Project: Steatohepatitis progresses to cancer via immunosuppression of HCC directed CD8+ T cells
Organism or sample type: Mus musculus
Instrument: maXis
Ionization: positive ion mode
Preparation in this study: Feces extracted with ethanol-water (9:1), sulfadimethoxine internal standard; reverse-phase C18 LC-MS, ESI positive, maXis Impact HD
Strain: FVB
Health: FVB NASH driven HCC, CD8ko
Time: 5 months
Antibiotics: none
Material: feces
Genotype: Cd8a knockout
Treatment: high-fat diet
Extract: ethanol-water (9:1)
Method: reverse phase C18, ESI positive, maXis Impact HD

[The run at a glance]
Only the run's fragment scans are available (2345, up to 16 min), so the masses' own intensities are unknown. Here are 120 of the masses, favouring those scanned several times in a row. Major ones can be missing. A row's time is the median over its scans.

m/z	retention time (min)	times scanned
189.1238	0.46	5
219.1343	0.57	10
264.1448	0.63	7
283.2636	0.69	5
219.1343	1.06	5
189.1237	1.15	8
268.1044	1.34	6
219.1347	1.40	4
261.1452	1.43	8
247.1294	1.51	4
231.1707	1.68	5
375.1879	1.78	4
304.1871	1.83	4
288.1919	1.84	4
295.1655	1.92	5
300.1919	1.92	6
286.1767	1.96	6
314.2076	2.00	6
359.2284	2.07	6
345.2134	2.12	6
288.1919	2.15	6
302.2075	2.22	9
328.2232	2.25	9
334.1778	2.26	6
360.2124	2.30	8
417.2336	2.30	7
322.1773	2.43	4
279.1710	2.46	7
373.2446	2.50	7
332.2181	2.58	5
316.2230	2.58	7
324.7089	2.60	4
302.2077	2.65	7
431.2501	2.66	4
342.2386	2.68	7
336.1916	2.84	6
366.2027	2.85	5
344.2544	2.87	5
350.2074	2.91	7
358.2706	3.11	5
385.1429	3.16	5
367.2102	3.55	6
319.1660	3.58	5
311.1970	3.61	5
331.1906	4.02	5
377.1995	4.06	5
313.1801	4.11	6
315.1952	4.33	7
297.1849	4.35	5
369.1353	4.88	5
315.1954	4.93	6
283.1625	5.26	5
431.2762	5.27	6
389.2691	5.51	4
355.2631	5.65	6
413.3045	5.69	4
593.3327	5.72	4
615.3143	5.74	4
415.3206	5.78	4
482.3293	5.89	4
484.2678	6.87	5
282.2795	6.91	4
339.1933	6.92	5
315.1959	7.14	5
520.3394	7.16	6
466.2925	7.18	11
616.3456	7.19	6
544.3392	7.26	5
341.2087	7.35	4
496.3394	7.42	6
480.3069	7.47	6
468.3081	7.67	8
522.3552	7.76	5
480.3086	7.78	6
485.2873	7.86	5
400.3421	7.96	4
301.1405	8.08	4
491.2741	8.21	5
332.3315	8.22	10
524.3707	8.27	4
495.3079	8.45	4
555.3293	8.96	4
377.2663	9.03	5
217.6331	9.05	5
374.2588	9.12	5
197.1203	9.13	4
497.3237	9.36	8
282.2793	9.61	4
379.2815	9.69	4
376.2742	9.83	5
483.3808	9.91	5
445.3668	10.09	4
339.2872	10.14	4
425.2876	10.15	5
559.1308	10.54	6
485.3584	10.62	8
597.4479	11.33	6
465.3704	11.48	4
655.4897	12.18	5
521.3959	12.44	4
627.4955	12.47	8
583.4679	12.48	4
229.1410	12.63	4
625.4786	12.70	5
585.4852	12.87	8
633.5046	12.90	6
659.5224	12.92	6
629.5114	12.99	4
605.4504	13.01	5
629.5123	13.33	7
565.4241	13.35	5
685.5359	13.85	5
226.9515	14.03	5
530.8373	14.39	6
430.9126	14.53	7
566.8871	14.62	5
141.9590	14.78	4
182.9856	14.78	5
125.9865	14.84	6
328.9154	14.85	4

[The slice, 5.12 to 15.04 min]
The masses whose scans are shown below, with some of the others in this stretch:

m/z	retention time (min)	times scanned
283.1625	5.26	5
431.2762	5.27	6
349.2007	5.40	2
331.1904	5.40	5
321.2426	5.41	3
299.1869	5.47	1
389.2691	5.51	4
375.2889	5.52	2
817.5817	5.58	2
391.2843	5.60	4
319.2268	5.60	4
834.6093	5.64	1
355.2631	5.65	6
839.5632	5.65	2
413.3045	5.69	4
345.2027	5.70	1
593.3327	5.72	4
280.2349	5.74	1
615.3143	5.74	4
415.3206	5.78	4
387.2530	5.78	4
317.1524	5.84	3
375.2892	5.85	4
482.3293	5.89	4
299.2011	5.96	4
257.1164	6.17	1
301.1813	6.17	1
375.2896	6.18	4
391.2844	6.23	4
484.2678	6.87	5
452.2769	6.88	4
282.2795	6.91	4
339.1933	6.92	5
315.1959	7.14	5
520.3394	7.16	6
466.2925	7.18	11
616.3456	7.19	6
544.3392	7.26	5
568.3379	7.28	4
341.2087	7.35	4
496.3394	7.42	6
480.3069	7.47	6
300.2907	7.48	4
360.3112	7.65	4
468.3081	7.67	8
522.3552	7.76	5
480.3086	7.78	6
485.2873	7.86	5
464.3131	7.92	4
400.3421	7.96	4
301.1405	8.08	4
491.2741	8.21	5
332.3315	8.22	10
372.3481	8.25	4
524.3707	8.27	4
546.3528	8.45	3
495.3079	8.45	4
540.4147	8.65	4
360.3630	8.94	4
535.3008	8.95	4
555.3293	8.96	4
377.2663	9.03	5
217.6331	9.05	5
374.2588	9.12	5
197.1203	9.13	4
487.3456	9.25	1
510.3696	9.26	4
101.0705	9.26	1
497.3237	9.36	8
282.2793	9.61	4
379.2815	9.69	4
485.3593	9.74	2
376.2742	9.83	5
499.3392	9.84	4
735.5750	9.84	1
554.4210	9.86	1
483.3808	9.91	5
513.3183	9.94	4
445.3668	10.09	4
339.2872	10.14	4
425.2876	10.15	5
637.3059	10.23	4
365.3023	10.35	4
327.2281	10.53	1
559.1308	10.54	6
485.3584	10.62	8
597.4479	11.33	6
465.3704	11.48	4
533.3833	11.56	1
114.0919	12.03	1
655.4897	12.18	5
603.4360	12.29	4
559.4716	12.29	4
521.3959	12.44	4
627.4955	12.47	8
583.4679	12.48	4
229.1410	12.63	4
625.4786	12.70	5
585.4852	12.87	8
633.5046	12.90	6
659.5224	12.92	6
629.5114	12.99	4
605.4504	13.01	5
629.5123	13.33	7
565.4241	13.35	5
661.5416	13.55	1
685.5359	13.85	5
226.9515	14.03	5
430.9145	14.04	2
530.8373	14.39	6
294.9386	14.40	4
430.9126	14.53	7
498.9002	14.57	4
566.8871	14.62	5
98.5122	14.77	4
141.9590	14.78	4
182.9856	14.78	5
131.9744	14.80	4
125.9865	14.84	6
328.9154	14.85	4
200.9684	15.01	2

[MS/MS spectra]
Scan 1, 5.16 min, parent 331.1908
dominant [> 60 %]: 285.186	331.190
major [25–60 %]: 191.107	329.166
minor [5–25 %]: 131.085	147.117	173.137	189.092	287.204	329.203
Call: Ion C20H27O4+, likely [M+H]+ of C20H26O4; structure open.

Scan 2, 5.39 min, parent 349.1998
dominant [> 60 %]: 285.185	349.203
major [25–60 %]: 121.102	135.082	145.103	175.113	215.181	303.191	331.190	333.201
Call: Ion C20H29O5+, likely [M+H]+ of C20H28O5; structure open.
Peaks:
- 121.102 C9H13+
- 135.082 C9H11O+
- 145.103 C11H13+
- 175.113 C12H15O+
- 215.181 C16H23+
- 285.185 C19H25O2+ (CH2O2 + H2O lost)
- 331.190 C20H27O4+ (H2O lost)
- 349.203 precursor

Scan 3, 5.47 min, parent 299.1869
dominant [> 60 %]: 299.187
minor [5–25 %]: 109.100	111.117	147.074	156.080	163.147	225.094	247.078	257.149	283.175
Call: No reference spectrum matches. No confident formula. Low-mass fragments fit 111.117 C8H15+.

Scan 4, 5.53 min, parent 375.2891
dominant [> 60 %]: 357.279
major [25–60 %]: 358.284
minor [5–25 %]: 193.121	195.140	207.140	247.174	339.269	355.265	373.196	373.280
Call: Ion formula C24H39O3+; adduct and structure open.
Peaks:
- 193.121 C12H17O2+
- 207.140 C13H19O2+
- 339.269 C24H35O+ (2 H2O lost)
- 357.279 C24H37O2+ (H2O lost)

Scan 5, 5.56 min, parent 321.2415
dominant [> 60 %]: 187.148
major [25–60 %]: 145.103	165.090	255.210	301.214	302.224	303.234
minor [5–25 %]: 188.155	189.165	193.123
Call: Ion C20H33O3+, likely [M+H]+ of C20H32O3; structure open.
Peaks:
- 145.103 C11H13+
- 165.090 C10H13O2+
- 187.148 C14H19+
- 189.165 C14H21+
- 193.123 C12H17O2+
- 255.210 C19H27+
- 303.234 C20H31O2+ (H2O lost)

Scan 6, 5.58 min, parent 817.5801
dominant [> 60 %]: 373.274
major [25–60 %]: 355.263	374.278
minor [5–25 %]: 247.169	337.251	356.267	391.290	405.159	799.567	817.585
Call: Ion formula C48H81O10+; adduct and structure open.
Peaks:
- 247.169 C16H23O2+
- 337.251 C24H33O+
- 355.263 C24H35O2+
- 373.274 C24H37O3+
- 799.567 C48H79O9+ (H2O lost)
- 817.585 precursor

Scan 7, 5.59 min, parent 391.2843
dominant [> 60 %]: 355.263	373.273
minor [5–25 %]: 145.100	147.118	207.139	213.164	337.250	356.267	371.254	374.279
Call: Ion formula C24H39O4+; adduct and structure open. Class: Steroids and steroid derivatives.
Peaks:
- 147.118 C11H15+
- 207.139 C13H19O2+
- 213.164 C16H21+
- 355.263 C24H35O2+ (2 H2O lost)
- 373.273 C24H37O3+ (H2O lost)

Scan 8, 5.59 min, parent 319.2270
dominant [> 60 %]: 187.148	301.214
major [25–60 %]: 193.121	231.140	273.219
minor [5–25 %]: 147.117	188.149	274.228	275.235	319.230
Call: Ion formula C20H31O3+; adduct and structure open.
Chance of each structure for C20H30O3 [M+H]+:
- 12-Hydroxyabietic acid, CC(C)C1=CC2=CCC3C(C)(C(=O)O)CCCC3(C)C2CC1O (0.08)
- (Ent-7alpha)-7-Hydroxy-8(14),15-pimaradien-19-oic acid, C=CC1(C)C=C2C(O)CC3C(C)(C(=O)O)CCCC3(C)C2CC1 (0.05)
- other (0.87)
Peaks:
- 147.117 C11H15+
- 187.148 C14H19+
- 193.121 C12H17O2+
- 231.140 C15H19O2+ (C5H12O lost)
- 275.235 C19H31O+ (CO2 lost)
- 301.214 C20H29O2+ (H2O lost)
- 319.230 precursor

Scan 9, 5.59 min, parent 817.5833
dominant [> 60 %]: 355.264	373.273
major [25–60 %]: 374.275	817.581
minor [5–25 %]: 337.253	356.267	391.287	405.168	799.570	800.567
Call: Ion formula C48H81O10+; adduct and structure open.
Peaks:
- 337.253 C24H33O+
- 355.264 C24H35O2+
- 373.273 C24H37O3+
- 391.287 C24H39O4+
- 405.168 C25H25O5+
- 799.570 C48H79O9+ (H2O lost)
- 817.581 precursor

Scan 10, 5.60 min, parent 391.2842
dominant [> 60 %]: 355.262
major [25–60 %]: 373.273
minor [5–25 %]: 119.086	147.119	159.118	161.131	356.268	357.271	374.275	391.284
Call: Ion formula C24H39O4+; adduct and structure open. Class: Steroids and steroid derivatives.
Peaks:
- 119.086 C9H11+
- 159.118 C12H15+
- 355.262 C24H35O2+ (2 H2O lost)
- 373.273 C24H37O3+ (H2O lost)
- 391.284 precursor

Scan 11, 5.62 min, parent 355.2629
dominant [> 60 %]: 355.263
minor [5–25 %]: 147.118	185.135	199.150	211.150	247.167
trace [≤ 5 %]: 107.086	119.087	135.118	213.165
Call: Ion formula C24H35O2+; adduct and structure open. Possibly formed in the source.
Peaks:
- 107.086 C8H11+
- 119.087 C9H11+
- 135.118 C10H15+
- 147.118 C11H15+
- 199.150 C15H19+
- 211.150 C16H19+
- 213.165 C16H21+
- 355.263 precursor

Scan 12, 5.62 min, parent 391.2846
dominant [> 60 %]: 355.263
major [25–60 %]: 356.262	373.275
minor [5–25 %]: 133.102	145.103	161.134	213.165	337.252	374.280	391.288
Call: Ion formula C24H39O4+; adduct and structure open. Class: Steroids and steroid derivatives.
Peaks:
- 133.102 C10H13+
- 145.103 C11H13+
- 161.134 C12H17+
- 213.165 C16H21+
- 337.252 C24H33O+ (3 H2O lost)
- 355.263 C24H35O2+ (2 H2O lost)
- 373.275 C24H37O3+ (H2O lost)
- 391.288 precursor

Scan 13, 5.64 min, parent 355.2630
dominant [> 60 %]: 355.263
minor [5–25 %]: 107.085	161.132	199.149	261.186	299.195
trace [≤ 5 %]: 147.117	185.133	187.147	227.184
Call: Ion formula C24H35O2+; adduct and structure open. Possibly formed in the source.
Peaks:
- 107.085 C8H11+
- 147.117 C11H15+
- 161.132 C12H17+
- 185.133 C14H17+
- 187.147 C14H19+
- 199.149 C15H19+
- 261.186 C17H25O2+ (C7H10 lost)
- 355.263 precursor

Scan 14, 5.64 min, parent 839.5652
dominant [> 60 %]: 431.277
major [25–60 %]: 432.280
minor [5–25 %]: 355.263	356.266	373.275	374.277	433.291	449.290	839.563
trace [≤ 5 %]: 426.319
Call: Ion formula C48H80NaO10+; adduct and structure open.

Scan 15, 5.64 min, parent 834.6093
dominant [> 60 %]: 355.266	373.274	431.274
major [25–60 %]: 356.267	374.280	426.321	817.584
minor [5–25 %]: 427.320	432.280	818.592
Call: Ion formula C48H84NO10+; adduct and structure open.
Peaks:
- 355.266 C24H35O2+
- 373.274 C24H37O3+
- 426.321 C24H44NO5+
- 427.320 C28H43O3+
- 431.274 C33H35+
- 817.584 C48H81O10+ (NH3 lost)

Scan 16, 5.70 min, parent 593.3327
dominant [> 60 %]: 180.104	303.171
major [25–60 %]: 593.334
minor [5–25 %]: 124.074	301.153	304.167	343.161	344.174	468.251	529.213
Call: Ion C33H45N4O6+, likely [M+H]+ of C33H44N4O6; structure open.
Chance of each structure for C33H44N4O6 [M+H]+:
- Urobilinogen, CCC1=C(C)C(Cc2[nH]c(Cc3[nH]c(CC4NC(=O)C(C)=C4CC)c(C)c3CCC(=O)O)c(CCC(=O)O)c2C)NC1=O (0.47)
- CCC1=C(C)C(Cc2[nH]c(Cc3[nH]c(CC4NC(=O)C(CC)=C4C)c(C)c3CCC(=O)O)c(CCC(=O)O)c2C)NC1=O (0.14)
- other (0.39)
Peaks:
- 180.104 C10H14NO2+
- 303.171 C17H23N2O3+
- 304.167 C16H22N3O3+
- 343.161 C14H23N4O6+
- 593.334 precursor

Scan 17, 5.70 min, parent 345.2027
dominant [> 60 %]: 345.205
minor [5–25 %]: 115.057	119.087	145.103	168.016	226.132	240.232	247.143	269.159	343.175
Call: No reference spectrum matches. No confident formula. Low-mass fragments fit 119.087 C9H11+.

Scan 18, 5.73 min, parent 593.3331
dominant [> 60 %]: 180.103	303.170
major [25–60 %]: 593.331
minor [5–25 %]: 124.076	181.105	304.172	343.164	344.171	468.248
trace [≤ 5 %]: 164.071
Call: Ion C33H45N4O6+, likely [M+H]+ of C33H44N4O6; structure open. Class: Tetrapyrroles and derivatives.
Chance of each structure for C33H44N4O6 [M+H]+:
- Urobilinogen, CCC1=C(C)C(Cc2[nH]c(Cc3[nH]c(CC4NC(=O)C(C)=C4CC)c(C)c3CCC(=O)O)c(CCC(=O)O)c2C)NC1=O (0.47)
- CCC1=C(C)C(Cc2[nH]c(Cc3[nH]c(CC4NC(=O)C(CC)=C4C)c(C)c3CCC(=O)O)c(CCC(=O)O)c2C)NC1=O (0.14)
- other (0.39)
Peaks:
- 124.076 C7H10NO+
- 164.071 C9H10NO2+
- 180.103 C10H14NO2+
- 303.170 C17H23N2O3+
- 468.248 C26H34N3O5+
- 593.331 precursor

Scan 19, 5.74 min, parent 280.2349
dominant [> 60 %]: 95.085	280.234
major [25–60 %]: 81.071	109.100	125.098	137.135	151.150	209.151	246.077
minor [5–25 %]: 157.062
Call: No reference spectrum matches. No confident formula.

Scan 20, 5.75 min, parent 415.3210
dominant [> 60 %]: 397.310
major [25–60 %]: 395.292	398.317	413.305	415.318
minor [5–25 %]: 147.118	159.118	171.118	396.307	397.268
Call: Ion formula C27H43O3+; adduct and structure open. Class: Steroids and steroid derivatives.
Peaks:
- 147.118 C11H15+
- 159.118 C12H15+
- 171.118 C13H15+
- 397.310 C27H41O2+ (H2O lost)
- 415.318 precursor

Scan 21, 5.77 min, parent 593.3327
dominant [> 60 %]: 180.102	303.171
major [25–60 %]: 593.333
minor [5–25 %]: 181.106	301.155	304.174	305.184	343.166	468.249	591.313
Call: Ion C33H45N4O6+, likely [M+H]+ of C33H44N4O6; structure open.
Chance of each structure for C33H44N4O6 [M+H]+:
- Urobilinogen, CCC1=C(C)C(Cc2[nH]c(Cc3[nH]c(CC4NC(=O)C(C)=C4CC)c(C)c3CCC(=O)O)c(CCC(=O)O)c2C)NC1=O (0.47)
- CCC1=C(C)C(Cc2[nH]c(Cc3[nH]c(CC4NC(=O)C(CC)=C4C)c(C)c3CCC(=O)O)c(CCC(=O)O)c2C)NC1=O (0.14)
- other (0.39)
Peaks:
- 180.102 C10H14NO2+
- 301.155 C17H21N2O3+
- 303.171 C17H23N2O3+
- 343.166 C19H23N2O4+
- 468.249 C26H34N3O5+
- 593.333 precursor

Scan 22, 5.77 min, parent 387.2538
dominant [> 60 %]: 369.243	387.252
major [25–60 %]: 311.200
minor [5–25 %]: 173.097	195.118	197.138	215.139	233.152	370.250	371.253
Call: Ion formula C24H35O4+; adduct and structure open.
Peaks:
- 173.097 C12H13O+
- 195.118 C15H15+
- 311.200 C21H27O2+ (C3H8O2 lost)
- 369.243 C24H33O3+ (H2O lost)
- 387.252 precursor

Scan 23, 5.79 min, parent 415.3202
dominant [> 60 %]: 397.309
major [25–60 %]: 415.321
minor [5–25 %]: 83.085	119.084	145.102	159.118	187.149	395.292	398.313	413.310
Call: Ion formula C27H43O3+; adduct and structure open.
Peaks:
- 83.085 C6H11+
- 145.102 C11H13+
- 159.118 C12H15+
- 187.149 C14H19+
- 397.309 C27H41O2+ (H2O lost)
- 415.321 precursor

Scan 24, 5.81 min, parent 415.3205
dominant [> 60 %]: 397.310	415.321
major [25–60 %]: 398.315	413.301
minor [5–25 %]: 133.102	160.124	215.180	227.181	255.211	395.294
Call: Ion formula C27H43O3+; adduct and structure open. Class: Steroids and steroid derivatives.
Peaks:
- 133.102 C10H13+
- 215.180 C16H23+
- 227.181 C17H23+
- 255.211 C19H27+
- 397.310 C27H41O2+ (H2O lost)
- 415.321 precursor

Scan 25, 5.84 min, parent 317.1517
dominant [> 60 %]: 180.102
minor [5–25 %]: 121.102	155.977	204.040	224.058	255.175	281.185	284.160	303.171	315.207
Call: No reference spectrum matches. No confident formula. Low-mass fragments fit 121.102 C9H13+.

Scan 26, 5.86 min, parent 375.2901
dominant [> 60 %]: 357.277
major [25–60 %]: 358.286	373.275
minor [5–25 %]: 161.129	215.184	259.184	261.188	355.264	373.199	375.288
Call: Ion formula C24H39O3+; adduct and structure open. Class: Steroids and steroid derivatives.
Peaks:
- 357.277 C24H37O2+ (H2O lost)
- 375.288 precursor

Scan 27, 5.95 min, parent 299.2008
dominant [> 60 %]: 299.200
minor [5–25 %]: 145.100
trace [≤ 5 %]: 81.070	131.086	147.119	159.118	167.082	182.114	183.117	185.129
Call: Ion formula C20H27O2+; adduct and structure open.
Peaks:
- 81.070 C6H9+
- 131.086 C10H11+
- 145.100 C11H13+
- 159.118 C12H15+
- 183.117 C14H15+
- 299.200 precursor

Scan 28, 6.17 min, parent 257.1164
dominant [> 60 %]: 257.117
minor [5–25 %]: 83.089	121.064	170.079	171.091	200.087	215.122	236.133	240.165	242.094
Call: Best ion formula, uncertain: C16H17O3+.

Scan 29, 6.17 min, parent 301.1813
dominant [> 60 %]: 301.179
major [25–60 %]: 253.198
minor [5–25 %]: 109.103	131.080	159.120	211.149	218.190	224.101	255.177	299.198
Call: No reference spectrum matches. No confident formula. Neutral losses: CH2O2 to 255.177. Low-mass fragments fit 109.103 C8H13+.

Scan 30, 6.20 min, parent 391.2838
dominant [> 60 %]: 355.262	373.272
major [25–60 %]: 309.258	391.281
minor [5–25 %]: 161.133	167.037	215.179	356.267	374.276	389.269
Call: Ion formula C24H39O4+; adduct and structure open. Class: Steroids and steroid derivatives.
Peaks:
- 161.133 C12H17+
- 215.179 C16H23+
- 309.258 C23H33+
- 355.262 C24H35O2+ (2 H2O lost)
- 373.272 C24H37O3+ (H2O lost)
- 391.281 precursor

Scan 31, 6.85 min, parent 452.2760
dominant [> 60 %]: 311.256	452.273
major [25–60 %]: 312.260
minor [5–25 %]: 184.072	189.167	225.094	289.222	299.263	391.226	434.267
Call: Formula only (level 4): ion C21H43NO7P+; adduct uncertain.
Peaks:
- 184.072 C5H15NO4P+
- 391.226 C19H36O6P+ (C2H7NO lost)
- 434.267 C21H41NO6P+ (H2O lost)
- 452.273 precursor

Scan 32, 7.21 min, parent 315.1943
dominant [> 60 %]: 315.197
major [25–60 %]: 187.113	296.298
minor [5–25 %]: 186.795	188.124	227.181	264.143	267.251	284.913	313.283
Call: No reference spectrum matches. No confident formula.

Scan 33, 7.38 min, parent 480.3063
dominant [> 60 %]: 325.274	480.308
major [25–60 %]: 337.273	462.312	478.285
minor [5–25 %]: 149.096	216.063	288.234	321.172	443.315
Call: Best ion formula, uncertain: C23H47NO7P+. A better scan would help confirm this.

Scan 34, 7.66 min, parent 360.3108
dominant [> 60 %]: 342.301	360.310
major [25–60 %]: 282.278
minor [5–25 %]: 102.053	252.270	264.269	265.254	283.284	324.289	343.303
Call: C20H41NO4, [M+H]+: Cer 20:0;O3 or an isomer (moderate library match).
Peaks:
- 252.270 C17H34N+
- 264.269 C18H34N+
- 265.254 C18H33O+
- 282.278 C18H36NO+ (C2H6O3 lost)
- 324.289 C20H38NO2+ (2 H2O lost)
- 342.301 C20H40NO3+ (H2O lost)
- 360.310 precursor

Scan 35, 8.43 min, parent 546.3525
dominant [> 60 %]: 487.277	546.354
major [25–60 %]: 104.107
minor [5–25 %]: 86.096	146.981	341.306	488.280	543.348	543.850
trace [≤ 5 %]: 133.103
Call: Level 3: C26H54NO7P | [M+Na]+ | LPC 18:0 or isomer. The spectrum gives chain length, not branching or attachment site.
Peaks:
- 86.096 C5H12N+
- 104.107 C5H14NO+
- 146.981 C2H5NaO4P+
- 341.306 C21H41O3+
- 487.277 C23H45NaO7P+ (C3H9N lost)

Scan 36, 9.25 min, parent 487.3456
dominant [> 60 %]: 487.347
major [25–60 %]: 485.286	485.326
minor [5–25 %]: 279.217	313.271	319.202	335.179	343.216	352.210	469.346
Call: Best ion formula, uncertain: C30H47O5+. A better scan would help confirm this.

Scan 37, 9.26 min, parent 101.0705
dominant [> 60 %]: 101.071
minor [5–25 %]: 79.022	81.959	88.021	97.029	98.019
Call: Best ion formula, uncertain: C4H9N2O+.

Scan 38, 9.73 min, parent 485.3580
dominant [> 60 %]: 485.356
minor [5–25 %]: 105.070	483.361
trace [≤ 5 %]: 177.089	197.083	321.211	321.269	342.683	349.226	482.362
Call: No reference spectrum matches. No confident formula. Low-mass fragments fit 105.070 C8H9+.

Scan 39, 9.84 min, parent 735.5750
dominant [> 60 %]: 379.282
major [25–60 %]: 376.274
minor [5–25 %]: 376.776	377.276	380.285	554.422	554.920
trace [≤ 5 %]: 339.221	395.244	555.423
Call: Ion formula C42H80NaO8+; adduct and structure open. Class: Glycerolipids.
Peaks:
- 379.282 C21H40NaO4+

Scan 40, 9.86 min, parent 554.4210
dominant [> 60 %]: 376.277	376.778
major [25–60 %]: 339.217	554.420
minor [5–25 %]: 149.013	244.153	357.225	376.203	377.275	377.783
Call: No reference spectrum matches. No confident formula.

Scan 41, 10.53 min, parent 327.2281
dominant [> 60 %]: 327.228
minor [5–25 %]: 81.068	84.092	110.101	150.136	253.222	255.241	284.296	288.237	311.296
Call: Best ion formula, uncertain: C20H32NaO2+. This ion alone may not settle the call. Much of the strong signal is not assigned to this ion.

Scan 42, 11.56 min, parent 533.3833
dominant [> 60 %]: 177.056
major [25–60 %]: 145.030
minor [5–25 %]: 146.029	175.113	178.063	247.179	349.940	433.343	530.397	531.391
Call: Ion C32H53O6+, likely [M+H]+ of C32H52O6; structure open.
Chance of each structure for C32H52O6 [M+H]+:
- COc1cc(C=CC(=O)OCCCCCCCCCCCCCCCCCCCCCC(=O)O)ccc1O (0.31)
- other (0.69)
Peaks:
- 145.030 C9H5O2+
- 175.113 C12H15O+
- 177.056 C10H9O3+

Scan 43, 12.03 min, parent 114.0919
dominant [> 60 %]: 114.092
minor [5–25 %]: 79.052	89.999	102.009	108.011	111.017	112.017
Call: Best ion formula, uncertain: C6H12NO+. This ion alone may not settle the call.

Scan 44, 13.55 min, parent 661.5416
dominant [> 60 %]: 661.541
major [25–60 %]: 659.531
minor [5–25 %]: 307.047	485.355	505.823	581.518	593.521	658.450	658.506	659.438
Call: Best ion formula, uncertain: C41H73O6+. A better scan would help confirm this.

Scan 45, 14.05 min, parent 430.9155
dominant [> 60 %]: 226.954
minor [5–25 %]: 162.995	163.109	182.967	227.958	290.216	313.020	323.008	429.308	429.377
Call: Likely salt cluster ion. A better scan would help confirm this.

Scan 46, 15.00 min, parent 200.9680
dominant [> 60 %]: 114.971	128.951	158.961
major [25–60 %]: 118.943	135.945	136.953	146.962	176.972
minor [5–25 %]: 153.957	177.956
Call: Likely inorganic or metal-containing ion.

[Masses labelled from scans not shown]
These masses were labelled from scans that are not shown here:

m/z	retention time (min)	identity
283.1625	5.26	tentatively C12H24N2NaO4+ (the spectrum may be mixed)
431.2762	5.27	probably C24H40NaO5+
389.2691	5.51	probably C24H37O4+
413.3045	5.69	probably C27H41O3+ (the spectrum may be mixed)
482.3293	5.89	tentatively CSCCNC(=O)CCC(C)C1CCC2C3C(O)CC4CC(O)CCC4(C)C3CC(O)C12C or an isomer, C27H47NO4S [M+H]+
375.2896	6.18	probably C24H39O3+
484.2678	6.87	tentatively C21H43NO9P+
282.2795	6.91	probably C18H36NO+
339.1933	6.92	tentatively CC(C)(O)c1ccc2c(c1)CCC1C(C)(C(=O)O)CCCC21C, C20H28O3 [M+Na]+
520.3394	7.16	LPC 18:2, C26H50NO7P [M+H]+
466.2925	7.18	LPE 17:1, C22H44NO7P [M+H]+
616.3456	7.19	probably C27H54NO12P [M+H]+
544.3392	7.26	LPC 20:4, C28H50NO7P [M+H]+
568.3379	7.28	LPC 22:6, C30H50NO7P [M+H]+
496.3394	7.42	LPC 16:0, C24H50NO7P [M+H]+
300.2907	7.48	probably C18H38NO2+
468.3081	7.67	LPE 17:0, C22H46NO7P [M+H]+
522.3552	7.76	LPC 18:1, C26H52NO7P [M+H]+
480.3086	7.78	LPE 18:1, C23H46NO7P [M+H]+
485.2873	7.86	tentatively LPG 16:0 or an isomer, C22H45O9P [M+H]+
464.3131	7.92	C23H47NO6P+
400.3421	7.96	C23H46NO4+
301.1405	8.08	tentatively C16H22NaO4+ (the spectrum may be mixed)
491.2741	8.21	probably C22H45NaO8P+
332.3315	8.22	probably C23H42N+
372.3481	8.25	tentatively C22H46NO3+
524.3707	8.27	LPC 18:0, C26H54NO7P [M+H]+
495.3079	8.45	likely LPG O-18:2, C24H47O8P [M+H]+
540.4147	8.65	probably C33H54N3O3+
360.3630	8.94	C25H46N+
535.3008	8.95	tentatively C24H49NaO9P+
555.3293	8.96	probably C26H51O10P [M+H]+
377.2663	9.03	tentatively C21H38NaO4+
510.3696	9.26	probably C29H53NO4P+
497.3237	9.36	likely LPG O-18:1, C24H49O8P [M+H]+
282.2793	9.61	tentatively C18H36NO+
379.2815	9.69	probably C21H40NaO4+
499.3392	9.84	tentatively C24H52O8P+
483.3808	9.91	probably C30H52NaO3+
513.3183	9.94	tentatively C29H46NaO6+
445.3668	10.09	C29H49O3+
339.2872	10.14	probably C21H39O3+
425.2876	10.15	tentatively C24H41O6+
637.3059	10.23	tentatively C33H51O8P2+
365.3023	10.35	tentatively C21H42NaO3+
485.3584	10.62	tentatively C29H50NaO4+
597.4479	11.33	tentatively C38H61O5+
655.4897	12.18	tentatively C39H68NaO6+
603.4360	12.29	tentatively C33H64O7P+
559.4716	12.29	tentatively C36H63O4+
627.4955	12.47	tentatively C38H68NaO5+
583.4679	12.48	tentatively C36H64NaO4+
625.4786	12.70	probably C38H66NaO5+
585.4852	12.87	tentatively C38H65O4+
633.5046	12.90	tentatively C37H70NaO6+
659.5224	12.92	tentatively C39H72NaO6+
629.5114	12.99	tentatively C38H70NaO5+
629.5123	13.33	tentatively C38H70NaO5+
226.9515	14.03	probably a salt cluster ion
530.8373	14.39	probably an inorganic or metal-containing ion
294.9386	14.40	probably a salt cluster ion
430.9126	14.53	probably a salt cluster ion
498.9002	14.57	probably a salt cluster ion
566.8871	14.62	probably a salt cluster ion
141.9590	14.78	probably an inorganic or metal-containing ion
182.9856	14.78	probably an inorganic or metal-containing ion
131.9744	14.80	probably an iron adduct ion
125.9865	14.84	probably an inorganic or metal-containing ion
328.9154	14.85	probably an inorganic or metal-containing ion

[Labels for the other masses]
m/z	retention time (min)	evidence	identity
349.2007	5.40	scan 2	probably C20H28O5 [M+H]+
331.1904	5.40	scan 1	probably C20H26O4 [M+H]+
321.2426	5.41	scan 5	probably C20H32O3 [M+H]+
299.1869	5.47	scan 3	not assigned
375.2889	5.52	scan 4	C24H39O3+
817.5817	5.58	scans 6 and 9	C48H81O10+
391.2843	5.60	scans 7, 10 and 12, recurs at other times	C24H39O4+ (perhaps background, or a peak's tail)
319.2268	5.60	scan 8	C20H31O3+
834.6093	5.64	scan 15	C48H84NO10+
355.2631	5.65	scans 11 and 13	C24H35O2+
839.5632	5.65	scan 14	C48H80NaO10+
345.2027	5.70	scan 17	not assigned
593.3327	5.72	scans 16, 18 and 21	probably C33H44N4O6 [M+H]+
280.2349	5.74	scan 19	not assigned
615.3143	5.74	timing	probably [M+Na]+ of the molecule that gives 593.3327 (C33H44N4O6)
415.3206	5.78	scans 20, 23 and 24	C27H43O3+
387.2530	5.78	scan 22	C24H35O4+
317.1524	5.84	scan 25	not assigned
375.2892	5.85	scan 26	C24H39O3+
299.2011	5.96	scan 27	C20H27O2+
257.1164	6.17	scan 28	tentatively C16H17O3+
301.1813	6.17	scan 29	not assigned
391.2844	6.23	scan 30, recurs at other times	C24H39O4+ (perhaps background, or a peak's tail)
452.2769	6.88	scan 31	C21H43NO7P+
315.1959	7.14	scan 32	not assigned
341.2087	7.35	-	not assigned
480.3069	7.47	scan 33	tentatively C23H47NO7P+
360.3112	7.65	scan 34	tentatively Cer 20:0;O3 or an isomer, C20H41NO4 [M+H]+
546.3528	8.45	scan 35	tentatively LPC 18:0 or an isomer, C26H54NO7P [M+Na]+
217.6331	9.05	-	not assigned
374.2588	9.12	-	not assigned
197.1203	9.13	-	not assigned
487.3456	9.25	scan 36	tentatively C30H47O5+
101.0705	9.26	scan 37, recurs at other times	tentatively C4H9N2O+ (perhaps background, or a peak's tail)
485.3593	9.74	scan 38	not assigned
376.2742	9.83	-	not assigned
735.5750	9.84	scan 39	C42H80NaO8+
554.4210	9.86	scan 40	not assigned
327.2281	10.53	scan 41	tentatively C20H32NaO2+ (the spectrum may be mixed)
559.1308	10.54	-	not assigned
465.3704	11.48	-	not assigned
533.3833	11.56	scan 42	probably C32H52O6 [M+H]+
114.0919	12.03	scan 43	tentatively C6H12NO+
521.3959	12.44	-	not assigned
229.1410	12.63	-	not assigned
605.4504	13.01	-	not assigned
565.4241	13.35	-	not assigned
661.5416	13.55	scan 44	tentatively C41H73O6+
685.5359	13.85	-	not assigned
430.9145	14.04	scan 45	probably a salt cluster ion
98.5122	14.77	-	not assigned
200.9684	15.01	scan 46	probably an inorganic or metal-containing ion

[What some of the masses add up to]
- At 5.72 min, 2 masses probably come from one molecule, C33H44N4O6: 593.3327 [M+H]+ and 615.3143 [M+Na]+.